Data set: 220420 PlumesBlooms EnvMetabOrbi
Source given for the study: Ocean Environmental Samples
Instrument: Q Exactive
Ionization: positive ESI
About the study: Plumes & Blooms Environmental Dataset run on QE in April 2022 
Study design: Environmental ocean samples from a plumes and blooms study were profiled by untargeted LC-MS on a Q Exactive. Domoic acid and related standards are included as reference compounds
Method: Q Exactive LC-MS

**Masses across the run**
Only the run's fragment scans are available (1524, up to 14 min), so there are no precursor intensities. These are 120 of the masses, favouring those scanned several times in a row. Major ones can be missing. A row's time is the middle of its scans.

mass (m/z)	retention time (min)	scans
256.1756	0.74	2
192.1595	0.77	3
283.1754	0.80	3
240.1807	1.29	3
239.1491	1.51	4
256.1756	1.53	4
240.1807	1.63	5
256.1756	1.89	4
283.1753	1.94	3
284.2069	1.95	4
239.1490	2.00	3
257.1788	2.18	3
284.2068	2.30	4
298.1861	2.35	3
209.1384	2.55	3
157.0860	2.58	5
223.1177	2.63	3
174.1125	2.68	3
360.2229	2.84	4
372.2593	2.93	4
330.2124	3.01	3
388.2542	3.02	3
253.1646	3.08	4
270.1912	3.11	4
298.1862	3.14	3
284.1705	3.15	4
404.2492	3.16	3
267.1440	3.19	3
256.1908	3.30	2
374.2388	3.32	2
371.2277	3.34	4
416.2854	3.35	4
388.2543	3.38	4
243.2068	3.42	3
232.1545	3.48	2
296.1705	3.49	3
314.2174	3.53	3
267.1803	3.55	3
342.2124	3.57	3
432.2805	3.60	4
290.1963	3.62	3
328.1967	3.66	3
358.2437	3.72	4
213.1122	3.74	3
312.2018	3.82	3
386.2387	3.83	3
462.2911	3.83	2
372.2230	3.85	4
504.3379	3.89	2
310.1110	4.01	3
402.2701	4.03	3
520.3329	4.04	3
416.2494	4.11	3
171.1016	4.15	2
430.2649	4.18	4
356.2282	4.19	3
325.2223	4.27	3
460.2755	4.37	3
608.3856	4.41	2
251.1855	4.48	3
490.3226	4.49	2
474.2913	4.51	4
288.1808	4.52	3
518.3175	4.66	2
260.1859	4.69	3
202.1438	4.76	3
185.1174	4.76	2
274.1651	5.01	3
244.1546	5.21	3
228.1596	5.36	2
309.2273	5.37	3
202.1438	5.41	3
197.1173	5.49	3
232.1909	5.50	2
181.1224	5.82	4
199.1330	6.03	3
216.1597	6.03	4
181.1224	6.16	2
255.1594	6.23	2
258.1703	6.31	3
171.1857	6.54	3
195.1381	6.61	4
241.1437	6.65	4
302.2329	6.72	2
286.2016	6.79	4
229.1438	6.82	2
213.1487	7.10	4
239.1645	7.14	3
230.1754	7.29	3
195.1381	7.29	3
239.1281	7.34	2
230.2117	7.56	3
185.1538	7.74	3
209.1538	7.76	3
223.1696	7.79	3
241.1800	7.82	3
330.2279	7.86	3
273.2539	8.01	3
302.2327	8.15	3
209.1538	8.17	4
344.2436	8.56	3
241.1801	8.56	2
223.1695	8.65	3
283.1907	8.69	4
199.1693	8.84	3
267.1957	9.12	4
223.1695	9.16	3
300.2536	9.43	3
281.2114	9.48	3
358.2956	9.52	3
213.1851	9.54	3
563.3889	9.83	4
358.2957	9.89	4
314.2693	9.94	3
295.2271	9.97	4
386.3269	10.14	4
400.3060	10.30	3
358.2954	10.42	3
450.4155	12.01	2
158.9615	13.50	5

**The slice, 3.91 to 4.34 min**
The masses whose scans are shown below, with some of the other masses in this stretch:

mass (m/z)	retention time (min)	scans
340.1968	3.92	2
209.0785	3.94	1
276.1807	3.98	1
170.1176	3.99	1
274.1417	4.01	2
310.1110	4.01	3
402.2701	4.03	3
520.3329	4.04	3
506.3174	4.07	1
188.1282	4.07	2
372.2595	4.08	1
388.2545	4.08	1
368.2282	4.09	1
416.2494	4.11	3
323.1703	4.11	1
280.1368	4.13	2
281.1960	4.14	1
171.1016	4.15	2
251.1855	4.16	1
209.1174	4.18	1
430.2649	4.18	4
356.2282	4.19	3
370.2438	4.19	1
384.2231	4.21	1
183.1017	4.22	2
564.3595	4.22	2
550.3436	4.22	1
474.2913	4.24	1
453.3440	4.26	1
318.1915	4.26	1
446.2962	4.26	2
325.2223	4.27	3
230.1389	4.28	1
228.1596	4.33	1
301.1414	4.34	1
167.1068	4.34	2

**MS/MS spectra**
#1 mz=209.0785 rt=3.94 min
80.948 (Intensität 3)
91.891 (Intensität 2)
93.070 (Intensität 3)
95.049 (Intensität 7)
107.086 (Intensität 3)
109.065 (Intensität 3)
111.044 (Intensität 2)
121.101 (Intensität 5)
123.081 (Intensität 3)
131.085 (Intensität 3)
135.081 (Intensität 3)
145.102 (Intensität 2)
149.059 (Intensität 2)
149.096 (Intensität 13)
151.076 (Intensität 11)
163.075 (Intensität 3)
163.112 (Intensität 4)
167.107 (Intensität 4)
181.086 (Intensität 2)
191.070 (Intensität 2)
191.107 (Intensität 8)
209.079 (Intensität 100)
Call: Tentative composition C9H14NaO4+.

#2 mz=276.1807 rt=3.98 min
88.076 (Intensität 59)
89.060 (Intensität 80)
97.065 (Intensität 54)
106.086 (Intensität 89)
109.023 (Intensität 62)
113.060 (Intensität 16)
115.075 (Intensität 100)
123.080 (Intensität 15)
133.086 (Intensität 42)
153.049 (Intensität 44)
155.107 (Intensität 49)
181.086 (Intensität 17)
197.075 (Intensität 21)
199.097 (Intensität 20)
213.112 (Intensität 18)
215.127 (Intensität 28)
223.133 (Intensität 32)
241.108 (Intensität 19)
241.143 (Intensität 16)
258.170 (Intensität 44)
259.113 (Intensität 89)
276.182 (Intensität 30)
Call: Ion formula C13H26NO5+; adduct and structure open. Confidence 1.00.
Peak formulas, by exact mass:
m/z 89.060 C4H9O2+
m/z 97.065 C6H9O+
m/z 113.060 C6H9O2+
m/z 115.075 C6H11O2+
m/z 133.086 C6H13O3+
m/z 155.107 C9H15O2+
m/z 181.086 C10H13O3+
m/z 199.097 C10H15O4+
m/z 213.112 C11H17O4+
m/z 215.127 C11H19O4+
m/z 223.133 C13H19O3+
m/z 241.143 C13H21O4+
m/z 258.170 C13H24NO4+
m/z 276.182 C13H26NO5+ precursor

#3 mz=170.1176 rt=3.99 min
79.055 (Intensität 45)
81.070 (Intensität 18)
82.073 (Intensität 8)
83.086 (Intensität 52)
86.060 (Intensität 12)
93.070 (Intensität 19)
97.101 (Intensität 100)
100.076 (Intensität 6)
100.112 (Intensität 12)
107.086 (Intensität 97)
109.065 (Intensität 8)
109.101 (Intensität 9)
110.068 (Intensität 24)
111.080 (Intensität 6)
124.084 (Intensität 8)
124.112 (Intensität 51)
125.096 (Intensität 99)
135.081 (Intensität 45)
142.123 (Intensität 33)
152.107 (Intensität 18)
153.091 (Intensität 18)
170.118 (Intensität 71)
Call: Ion formula C9H16NO2+; adduct and structure open. Confidence 1.00.
Peak formulas, by exact mass:
m/z 79.055 C6H7+
m/z 81.070 C6H9+
m/z 83.086 C6H11+
m/z 86.060 C4H8NO+
m/z 93.070 C7H9+
m/z 97.101 C7H13+
m/z 100.076 C5H10NO+
m/z 100.112 C6H14N+
m/z 107.086 C8H11+
m/z 109.065 C7H9O+
m/z 109.101 C8H13+
m/z 111.080 C7H11O+
m/z 124.112 C8H14N+
m/z 125.096 C8H13O+
m/z 135.081 C9H11O+
m/z 142.123 C8H16NO+
m/z 152.107 C9H14NO+
m/z 153.091 C9H13O2+
m/z 170.118 C9H16NO2+ precursor

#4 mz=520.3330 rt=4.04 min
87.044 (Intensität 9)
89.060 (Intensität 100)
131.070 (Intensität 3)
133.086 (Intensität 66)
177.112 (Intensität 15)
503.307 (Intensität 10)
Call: Neutral formula C22H46O12 ([M+NH4]+); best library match undecaethylene glycol, SMILES OCCOCCOCCOCCOCCOCCOCCOCCOCCOCCOCCO.
Peak formulas, by exact mass:
m/z 87.044 C4H7O2+
m/z 89.060 C4H9O2+ from *CCOCCO
m/z 131.070 C6H11O3+
m/z 133.086 C6H13O3+ from *CCOCCOCCO
m/z 177.112 C8H17O4+ from *CCOCCOCCOCCO
m/z 503.307 C22H47O12+

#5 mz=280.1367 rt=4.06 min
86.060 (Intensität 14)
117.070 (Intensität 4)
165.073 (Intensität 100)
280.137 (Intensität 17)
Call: Ion C15H22NO2S+, likely [M+H]+ of C15H21NO2S; structure open. Confidence 0.94.
Peak formulas, by exact mass:
m/z 86.060 C4H8NO+
m/z 117.070 C9H9+
m/z 165.073 C10H13S+
m/z 280.137 C15H22NO2S+ precursor
Structure candidates for C15H21NO2S [M+H]+, most likely first:
15% 2-Methyl-4'-(methylthio)-2-morpholinopropiophenone, CSc1ccc(C(=O)C(C)(C)N2CCOCC2)cc1
85% none of these

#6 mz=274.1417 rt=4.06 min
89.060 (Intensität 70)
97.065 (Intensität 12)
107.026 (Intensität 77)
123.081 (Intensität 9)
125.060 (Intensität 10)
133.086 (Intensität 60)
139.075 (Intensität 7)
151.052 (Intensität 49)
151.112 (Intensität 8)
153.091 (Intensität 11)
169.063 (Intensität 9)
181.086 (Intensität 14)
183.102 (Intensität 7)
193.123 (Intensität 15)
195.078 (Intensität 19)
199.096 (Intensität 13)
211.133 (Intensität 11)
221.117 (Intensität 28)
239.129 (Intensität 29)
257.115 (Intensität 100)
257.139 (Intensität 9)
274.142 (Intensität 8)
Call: Ion formula C10H25ClNO5+; adduct and structure open. Confidence 0.97.
Peak formulas, by exact mass:
m/z 89.060 C4H9O2+
m/z 97.065 C6H9O+
m/z 107.026 C4H8ClO+
m/z 125.060 C7H9O2+
m/z 133.086 C6H13O3+
m/z 139.075 C8H11O2+
m/z 169.063 C6H14ClO3+
m/z 195.078 C8H16ClO3+
m/z 257.115 C10H22ClO5+
m/z 274.142 C10H25ClNO5+ precursor

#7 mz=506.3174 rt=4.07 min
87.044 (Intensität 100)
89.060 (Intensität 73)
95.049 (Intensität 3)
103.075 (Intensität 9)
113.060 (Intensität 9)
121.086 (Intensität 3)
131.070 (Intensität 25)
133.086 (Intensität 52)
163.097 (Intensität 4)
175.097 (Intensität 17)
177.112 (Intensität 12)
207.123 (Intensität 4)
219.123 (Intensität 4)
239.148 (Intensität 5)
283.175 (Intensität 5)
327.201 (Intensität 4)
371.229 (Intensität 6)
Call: Ion C21H48NO12+, likely [M+NH4]+ of C21H44O12; structure open. Confidence 0.95.
Peak formulas, by exact mass:
m/z 87.044 C4H7O2+
m/z 89.060 C4H9O2+
m/z 103.075 C5H11O2+
m/z 113.060 C6H9O2+
m/z 131.070 C6H11O3+
m/z 133.086 C6H13O3+
m/z 175.097 C8H15O4+
m/z 177.112 C8H17O4+
m/z 207.123 C9H19O5+
m/z 219.123 C10H19O5+
m/z 239.148 C10H23O6+
m/z 283.175 C12H27O7+
m/z 371.229 C16H35O9+

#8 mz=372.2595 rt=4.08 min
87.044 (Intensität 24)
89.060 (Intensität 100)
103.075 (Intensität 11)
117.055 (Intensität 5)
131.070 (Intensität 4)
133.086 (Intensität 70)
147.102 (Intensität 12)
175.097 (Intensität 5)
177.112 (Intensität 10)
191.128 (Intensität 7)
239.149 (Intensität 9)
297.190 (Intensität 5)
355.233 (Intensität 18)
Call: Ion C16H38NO8+, likely [M+NH4]+ of C16H34O8; structure open. Confidence 0.94.
Peak formulas, by exact mass:
m/z 87.044 C4H7O2+
m/z 89.060 C4H9O2+
m/z 103.075 C5H11O2+
m/z 117.055 C5H9O3+
m/z 131.070 C6H11O3+
m/z 133.086 C6H13O3+
m/z 147.102 C7H15O3+
m/z 175.097 C8H15O4+
m/z 177.112 C8H17O4+
m/z 191.128 C9H19O4+
m/z 239.149 C10H23O6+
m/z 297.190 C13H29O7+
m/z 355.233 C16H35O8+

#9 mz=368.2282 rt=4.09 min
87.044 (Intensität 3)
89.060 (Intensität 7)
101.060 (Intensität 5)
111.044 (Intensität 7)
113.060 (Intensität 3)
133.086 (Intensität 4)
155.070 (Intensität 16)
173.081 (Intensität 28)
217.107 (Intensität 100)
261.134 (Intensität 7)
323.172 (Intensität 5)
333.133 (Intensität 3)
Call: Ion formula C16H34NO8+; adduct and structure open. Another ion of the same compound would help confirm this. Much of the strong signal is not assigned to this ion.

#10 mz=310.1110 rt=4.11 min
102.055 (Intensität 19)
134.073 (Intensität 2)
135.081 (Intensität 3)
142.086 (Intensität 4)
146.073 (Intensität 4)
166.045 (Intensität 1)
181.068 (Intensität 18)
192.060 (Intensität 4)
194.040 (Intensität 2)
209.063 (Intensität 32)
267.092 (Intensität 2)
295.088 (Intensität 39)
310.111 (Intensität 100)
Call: Ion C15H20NO4S+, likely [M+H]+ of C15H19NO4S; structure open. Confidence 0.83.
Peak formulas, by exact mass:
m/z 102.055 C4H8NO2+
m/z 135.081 C9H11O+
m/z 142.086 C7H12NO2+
m/z 181.068 C10H13OS+
m/z 209.063 C11H13O2S+
m/z 295.088 C14H17NO4S+•
m/z 310.111 C15H20NO4S+ precursor

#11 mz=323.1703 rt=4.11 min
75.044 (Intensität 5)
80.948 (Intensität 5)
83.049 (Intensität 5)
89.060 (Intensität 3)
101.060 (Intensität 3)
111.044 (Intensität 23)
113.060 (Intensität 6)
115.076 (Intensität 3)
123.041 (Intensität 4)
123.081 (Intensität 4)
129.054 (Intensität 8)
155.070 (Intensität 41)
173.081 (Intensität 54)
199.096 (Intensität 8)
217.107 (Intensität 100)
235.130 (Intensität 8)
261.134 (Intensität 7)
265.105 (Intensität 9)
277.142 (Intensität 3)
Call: Ion formula C14H27O8+; adduct and structure open. Confidence 0.98.
Peak formulas, by exact mass:
m/z 75.044 C3H7O2+
m/z 83.049 C5H7O+
m/z 111.044 C6H7O2+
m/z 113.060 C6H9O2+
m/z 129.054 C6H9O3+
m/z 155.070 C8H11O3+
m/z 173.081 C8H13O4+
m/z 217.107 C10H17O5+
m/z 261.134 C12H21O6+

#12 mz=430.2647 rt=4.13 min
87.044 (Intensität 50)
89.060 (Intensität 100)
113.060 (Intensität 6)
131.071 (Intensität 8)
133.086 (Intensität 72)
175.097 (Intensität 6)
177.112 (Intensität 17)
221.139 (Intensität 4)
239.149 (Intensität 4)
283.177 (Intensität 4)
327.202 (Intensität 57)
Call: Ion C18H40NO10+, likely [M+NH4]+ of C18H36O10; structure open. Confidence 0.98.
Peak formulas, by exact mass:
m/z 87.044 C4H7O2+
m/z 89.060 C4H9O2+
m/z 113.060 C6H9O2+
m/z 131.071 C6H11O3+
m/z 133.086 C6H13O3+
m/z 175.097 C8H15O4+
m/z 177.112 C8H17O4+
m/z 221.139 C10H21O5+
m/z 327.202 C14H31O8+
Structure candidates for C18H36O10 [M+NH4]+, most likely first:
10% COC(=O)CCOCCOCCOCCOCCOCCOCCOCCO
6% O=C(O)CCCOCCOCCOCCOCCOCCOCCOCCO (in silico)
3% CC(=O)C(O)COCCOCCOCCOCCOCCOCCOCCO (in silico)
81% none of these

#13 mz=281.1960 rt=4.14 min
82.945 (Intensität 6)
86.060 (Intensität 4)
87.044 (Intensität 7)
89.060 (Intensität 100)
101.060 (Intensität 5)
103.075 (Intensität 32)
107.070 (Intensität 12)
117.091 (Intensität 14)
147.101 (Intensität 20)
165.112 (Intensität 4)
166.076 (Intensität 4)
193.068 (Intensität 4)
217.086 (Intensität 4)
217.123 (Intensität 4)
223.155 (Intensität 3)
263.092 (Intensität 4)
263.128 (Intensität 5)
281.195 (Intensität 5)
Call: Ion C13H29O6+, likely [M+H]+ of C13H28O6; structure open. Confidence 0.95.
Peak formulas, by exact mass:
m/z 87.044 C4H7O2+
m/z 89.060 C4H9O2+
m/z 101.060 C5H9O2+
m/z 103.075 C5H11O2+
m/z 107.070 C4H11O3+
m/z 117.091 C6H13O2+
m/z 147.101 C7H15O3+
m/z 165.112 C7H17O4+
m/z 281.195 C13H29O6+ precursor

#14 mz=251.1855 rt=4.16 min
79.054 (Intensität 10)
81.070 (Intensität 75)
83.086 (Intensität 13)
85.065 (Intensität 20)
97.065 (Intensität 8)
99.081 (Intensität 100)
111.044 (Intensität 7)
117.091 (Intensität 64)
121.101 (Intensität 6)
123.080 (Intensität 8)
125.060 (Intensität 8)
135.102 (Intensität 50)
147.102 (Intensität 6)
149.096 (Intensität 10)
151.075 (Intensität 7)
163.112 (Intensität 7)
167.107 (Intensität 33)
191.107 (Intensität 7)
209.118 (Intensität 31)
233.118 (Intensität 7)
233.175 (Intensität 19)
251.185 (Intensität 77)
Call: C12H26O5, [M+H]+: 2,2'-(Oxydimethanediyl)bis(2-ethylpropane-1,3-diol) or an isomer (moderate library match). C(O)C(CC)(CO)COCC(CC)(CO)CO.
Peak formulas, by exact mass:
m/z 81.070 C6H9+
m/z 83.086 C6H11+
m/z 85.065 C5H9O+
m/z 99.081 C6H11O+
m/z 117.091 C6H13O2+
m/z 135.102 C6H15O3+
m/z 147.102 C7H15O3+
m/z 233.175 C12H25O4+
m/z 251.185 C12H27O5+ precursor

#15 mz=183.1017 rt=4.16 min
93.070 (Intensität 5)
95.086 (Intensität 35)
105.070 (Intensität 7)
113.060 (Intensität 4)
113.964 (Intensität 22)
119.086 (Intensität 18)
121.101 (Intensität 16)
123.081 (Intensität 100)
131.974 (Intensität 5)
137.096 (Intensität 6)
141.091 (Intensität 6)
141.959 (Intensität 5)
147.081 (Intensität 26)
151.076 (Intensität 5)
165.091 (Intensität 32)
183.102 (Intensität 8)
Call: Ion C10H15O3+, likely [M+H]+ of C10H14O3; structure open. Confidence 0.89.
Peak formulas, by exact mass:
m/z 93.070 C7H9+
m/z 95.086 C7H11+
m/z 105.070 C8H9+
m/z 113.060 C6H9O2+
m/z 119.086 C9H11+
m/z 137.096 C9H13O+
m/z 141.091 C8H13O2+
m/z 147.081 C10H11O+
m/z 151.076 C9H11O2+
m/z 165.091 C10H13O2+
m/z 183.102 C10H15O3+ precursor

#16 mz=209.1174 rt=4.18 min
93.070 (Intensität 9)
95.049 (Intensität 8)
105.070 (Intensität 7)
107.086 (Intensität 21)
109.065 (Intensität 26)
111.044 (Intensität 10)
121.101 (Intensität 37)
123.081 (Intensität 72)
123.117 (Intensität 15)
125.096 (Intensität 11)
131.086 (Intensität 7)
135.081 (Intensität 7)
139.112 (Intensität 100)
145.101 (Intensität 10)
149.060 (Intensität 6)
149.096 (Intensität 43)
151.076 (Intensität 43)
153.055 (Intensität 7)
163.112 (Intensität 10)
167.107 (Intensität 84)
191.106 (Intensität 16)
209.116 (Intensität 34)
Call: Ion formula C12H17O3+; adduct and structure open. Confidence 1.00.
Peak formulas, by exact mass:
m/z 93.070 C7H9+
m/z 95.049 C6H7O+
m/z 105.070 C8H9+
m/z 107.086 C8H11+
m/z 109.065 C7H9O+
m/z 111.044 C6H7O2+
m/z 123.117 C9H15+
m/z 125.096 C8H13O+
m/z 131.086 C10H11+
m/z 135.081 C9H11O+
m/z 139.112 C9H15O+
m/z 145.101 C11H13+
m/z 149.060 C9H9O2+
m/z 149.096 C10H13O+
m/z 151.076 C9H11O2+
m/z 153.055 C8H9O3+
m/z 163.112 C11H15O+
m/z 167.107 C10H15O2+
m/z 191.106 C12H15O2+
m/z 209.116 C12H17O3+ precursor

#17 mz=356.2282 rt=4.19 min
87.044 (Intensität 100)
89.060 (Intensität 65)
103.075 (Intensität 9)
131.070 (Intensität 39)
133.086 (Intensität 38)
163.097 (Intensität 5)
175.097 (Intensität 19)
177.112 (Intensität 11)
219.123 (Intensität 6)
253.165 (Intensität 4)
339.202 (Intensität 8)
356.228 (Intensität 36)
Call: Ion C15H34NO8+, likely [M+NH4]+ of C15H30O8; structure open. Confidence 0.92.
Peak formulas, by exact mass:
m/z 87.044 C4H7O2+
m/z 89.060 C4H9O2+
m/z 103.075 C5H11O2+
m/z 131.070 C6H11O3+
m/z 133.086 C6H13O3+
m/z 163.097 C7H15O4+
m/z 175.097 C8H15O4+
m/z 177.112 C8H17O4+
m/z 253.165 C11H25O6+
m/z 339.202 C15H31O8+
m/z 356.228 C15H34NO8+ precursor
Structure candidates for C15H30O8 [M+NH4]+, most likely first:
40% COCCOCCOCCOCCOCCOCCC(=O)OC
4% COCCOCCOCCOCCOCCOCCOCC=O
56% none of these

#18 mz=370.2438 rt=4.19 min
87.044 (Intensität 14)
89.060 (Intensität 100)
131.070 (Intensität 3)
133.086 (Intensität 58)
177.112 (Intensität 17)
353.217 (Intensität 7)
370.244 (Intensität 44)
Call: Ion C16H36NO8+, likely [M+NH4]+ of C16H32O8; structure open. Confidence 0.89.
Peak formulas, by exact mass:
m/z 87.044 C4H7O2+
m/z 89.060 C4H9O2+
m/z 133.086 C6H13O3+
m/z 177.112 C8H17O4+
m/z 353.217 C16H33O8+
m/z 370.244 C16H36NO8+ precursor
Structure candidates, most likely first:
35% 1,4,7,10,13,16,19,22-octaoxacyclotetracosane, C1COCCOCCOCCOCCOCCOCCOCCO1 as [M+NH4]+
4% NCCOCCOCCOCCOCCOCCOCCOCCO as [M+H]+
61% none of these

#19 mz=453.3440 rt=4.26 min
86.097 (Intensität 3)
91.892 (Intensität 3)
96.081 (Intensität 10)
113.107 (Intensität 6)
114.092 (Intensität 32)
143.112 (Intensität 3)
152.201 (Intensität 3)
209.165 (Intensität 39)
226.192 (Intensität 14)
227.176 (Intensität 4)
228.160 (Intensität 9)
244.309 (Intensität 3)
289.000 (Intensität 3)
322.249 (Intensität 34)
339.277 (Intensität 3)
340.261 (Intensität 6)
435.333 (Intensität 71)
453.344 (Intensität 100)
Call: Ion formula C24H45N4O4+; adduct and structure open. Confidence 0.99.
Peak formulas, by exact mass:
m/z 86.097 C5H12N+
m/z 96.081 C6H10N+
m/z 113.107 C6H13N2+
m/z 114.092 C6H12NO+
m/z 209.165 C12H21N2O+
m/z 226.192 C12H24N3O+
m/z 227.176 C12H23N2O2+
m/z 228.160 C12H22NO3+
m/z 322.249 C18H32N3O2+
m/z 339.277 C18H35N4O2+
m/z 340.261 C18H34N3O3+
m/z 435.333 C24H43N4O3+
m/z 453.344 C24H45N4O4+ precursor

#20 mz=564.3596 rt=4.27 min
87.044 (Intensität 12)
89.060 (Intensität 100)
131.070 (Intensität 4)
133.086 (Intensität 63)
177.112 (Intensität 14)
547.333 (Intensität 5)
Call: dodecaethylene glycol, C24H50O13, [M+NH4]+, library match (level 2). SMILES OCCOCCOCCOCCOCCOCCOCCOCCOCCOCCOCCOCCO.
Peak formulas, by exact mass:
m/z 87.044 C4H7O2+
m/z 89.060 C4H9O2+ from *CCOCCO
m/z 131.070 C6H11O3+
m/z 133.086 C6H13O3+ from *CCOCCOCCO
m/z 177.112 C8H17O4+ from *CCOCCOCCOCCO
m/z 547.333 C24H51O13+

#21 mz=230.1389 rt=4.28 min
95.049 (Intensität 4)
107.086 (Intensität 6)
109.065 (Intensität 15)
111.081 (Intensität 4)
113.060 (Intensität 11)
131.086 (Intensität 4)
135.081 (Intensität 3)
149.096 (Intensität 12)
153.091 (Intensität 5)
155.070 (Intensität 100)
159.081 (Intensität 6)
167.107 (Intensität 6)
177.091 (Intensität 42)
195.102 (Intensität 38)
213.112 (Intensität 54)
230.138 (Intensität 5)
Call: Ion C11H20NO4+, likely [M+NH4]+ of C11H16O4; structure open. Confidence 0.92. Likely class: Lactones.
Peak formulas, by exact mass:
m/z 95.049 C6H7O+
m/z 107.086 C8H11+
m/z 109.065 C7H9O+
m/z 111.081 C7H11O+
m/z 113.060 C6H9O2+
m/z 131.086 C10H11+
m/z 149.096 C10H13O+
m/z 153.091 C9H13O2+
m/z 155.070 C8H11O3+
m/z 159.081 C11H11O+
m/z 167.107 C10H15O2+
m/z 177.091 C11H13O2+
m/z 195.102 C11H15O3+
m/z 213.112 C11H17O4+
m/z 230.138 C11H20NO4+ precursor
Structure candidates for C11H16O4 [M+NH4]+, most likely first:
25% 1-(2-methyl-5-oxooxolan-2-yl)hexane-2,5-dione, CC(=O)CCC(=O)CC1(C)CCC(=O)O1
14% 5-(3-oxobutyl)-5-(2-oxopropyl)oxolan-2-one, CC(=O)CCC1(CC(C)=O)CCC(=O)O1
5% C=C1CC(C(C)=O)C(C)(CCC(=O)O)O1
4% 4-[(2-methyl-5-oxooxolan-2-yl)methyl]pent-4-enoic acid, C=C(CCC(=O)O)CC1(C)CCC(=O)O1
52% none of these

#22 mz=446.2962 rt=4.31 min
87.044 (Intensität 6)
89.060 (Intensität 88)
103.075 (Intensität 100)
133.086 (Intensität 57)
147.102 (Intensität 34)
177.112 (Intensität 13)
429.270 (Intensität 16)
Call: Ion C19H44NO10+, likely [M+NH4]+ of C19H40O10; structure open. Confidence 0.98.
Peak formulas, by exact mass:
m/z 87.044 C4H7O2+
m/z 89.060 C4H9O2+
m/z 103.075 C5H11O2+
m/z 133.086 C6H13O3+
m/z 147.102 C7H15O3+
m/z 177.112 C8H17O4+
m/z 429.270 C19H41O10+
Structure candidates for C19H40O10 [M+NH4]+, most likely first:
50% nonaethylene glycol monomethyl ether, COCCOCCOCCOCCOCCOCCOCCOCCOCCO
50% none of these

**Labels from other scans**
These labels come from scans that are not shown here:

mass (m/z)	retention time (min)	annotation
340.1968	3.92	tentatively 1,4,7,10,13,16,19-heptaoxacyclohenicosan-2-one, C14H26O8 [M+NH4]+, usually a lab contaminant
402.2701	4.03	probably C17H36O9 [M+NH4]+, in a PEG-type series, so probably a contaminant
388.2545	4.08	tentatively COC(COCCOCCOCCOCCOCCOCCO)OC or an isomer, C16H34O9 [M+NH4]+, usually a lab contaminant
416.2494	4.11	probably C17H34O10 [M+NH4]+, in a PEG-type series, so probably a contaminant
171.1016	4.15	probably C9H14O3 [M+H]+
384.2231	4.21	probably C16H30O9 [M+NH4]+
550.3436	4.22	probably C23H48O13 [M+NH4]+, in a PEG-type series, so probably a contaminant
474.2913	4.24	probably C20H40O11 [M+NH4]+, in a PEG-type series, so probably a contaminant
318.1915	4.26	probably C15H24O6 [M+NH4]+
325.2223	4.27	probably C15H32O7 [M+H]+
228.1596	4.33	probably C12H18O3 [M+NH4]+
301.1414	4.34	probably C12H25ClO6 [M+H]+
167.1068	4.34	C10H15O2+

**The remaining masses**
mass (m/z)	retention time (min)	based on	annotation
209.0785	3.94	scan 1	tentatively C9H14NaO4+
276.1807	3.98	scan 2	C13H26NO5+
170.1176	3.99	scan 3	C9H16NO2+
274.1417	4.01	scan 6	C10H25ClNO5+, in a PEG-type series, so probably a contaminant
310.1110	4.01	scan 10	probably C15H19NO4S [M+H]+
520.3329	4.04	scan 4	putatively undecaethylene glycol, C22H46O12 [M+NH4]+, usually a lab contaminant
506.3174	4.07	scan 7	probably C21H44O12 [M+NH4]+, in a PEG-type series, so probably a contaminant
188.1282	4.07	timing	probably [M+NH4]+ of the molecule that gives 171.1016 (C9H14O3)
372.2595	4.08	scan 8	probably C16H34O8 [M+NH4]+
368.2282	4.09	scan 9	probably C16H34NO8+ (the spectrum may be mixed)
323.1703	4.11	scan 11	C14H27O8+
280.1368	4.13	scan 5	probably C15H21NO2S [M+H]+
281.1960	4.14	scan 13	probably C13H28O6 [M+H]+
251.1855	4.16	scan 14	tentatively 2,2'-(Oxydimethanediyl)bis(2-ethylpropane-1,3-diol) or an isomer, C12H26O5 [M+H]+, usually a lab contaminant
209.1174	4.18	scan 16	C12H17O3+
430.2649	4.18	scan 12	probably C18H36O10 [M+NH4]+, in a PEG-type series, so probably a contaminant
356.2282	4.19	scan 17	probably C15H30O8 [M+NH4]+, in a PEG-type series, so probably a contaminant
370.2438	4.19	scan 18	probably C16H32O8 [M+NH4]+, in a PEG-type series, so probably a contaminant
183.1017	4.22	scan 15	probably C10H14O3 [M+H]+
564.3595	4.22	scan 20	putatively dodecaethylene glycol, C24H50O13 [M+NH4]+, usually a lab contaminant
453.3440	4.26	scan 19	C24H45N4O4+
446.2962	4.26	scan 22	probably C19H40O10 [M+NH4]+, in a PEG-type series, so probably a contaminant
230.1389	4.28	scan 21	probably C11H16O4 [M+NH4]+

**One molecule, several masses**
- At 4.15 min, 2 masses probably come from one molecule, C9H14O3: 171.1016 [M+H]+ and 188.1282 [M+NH4]+.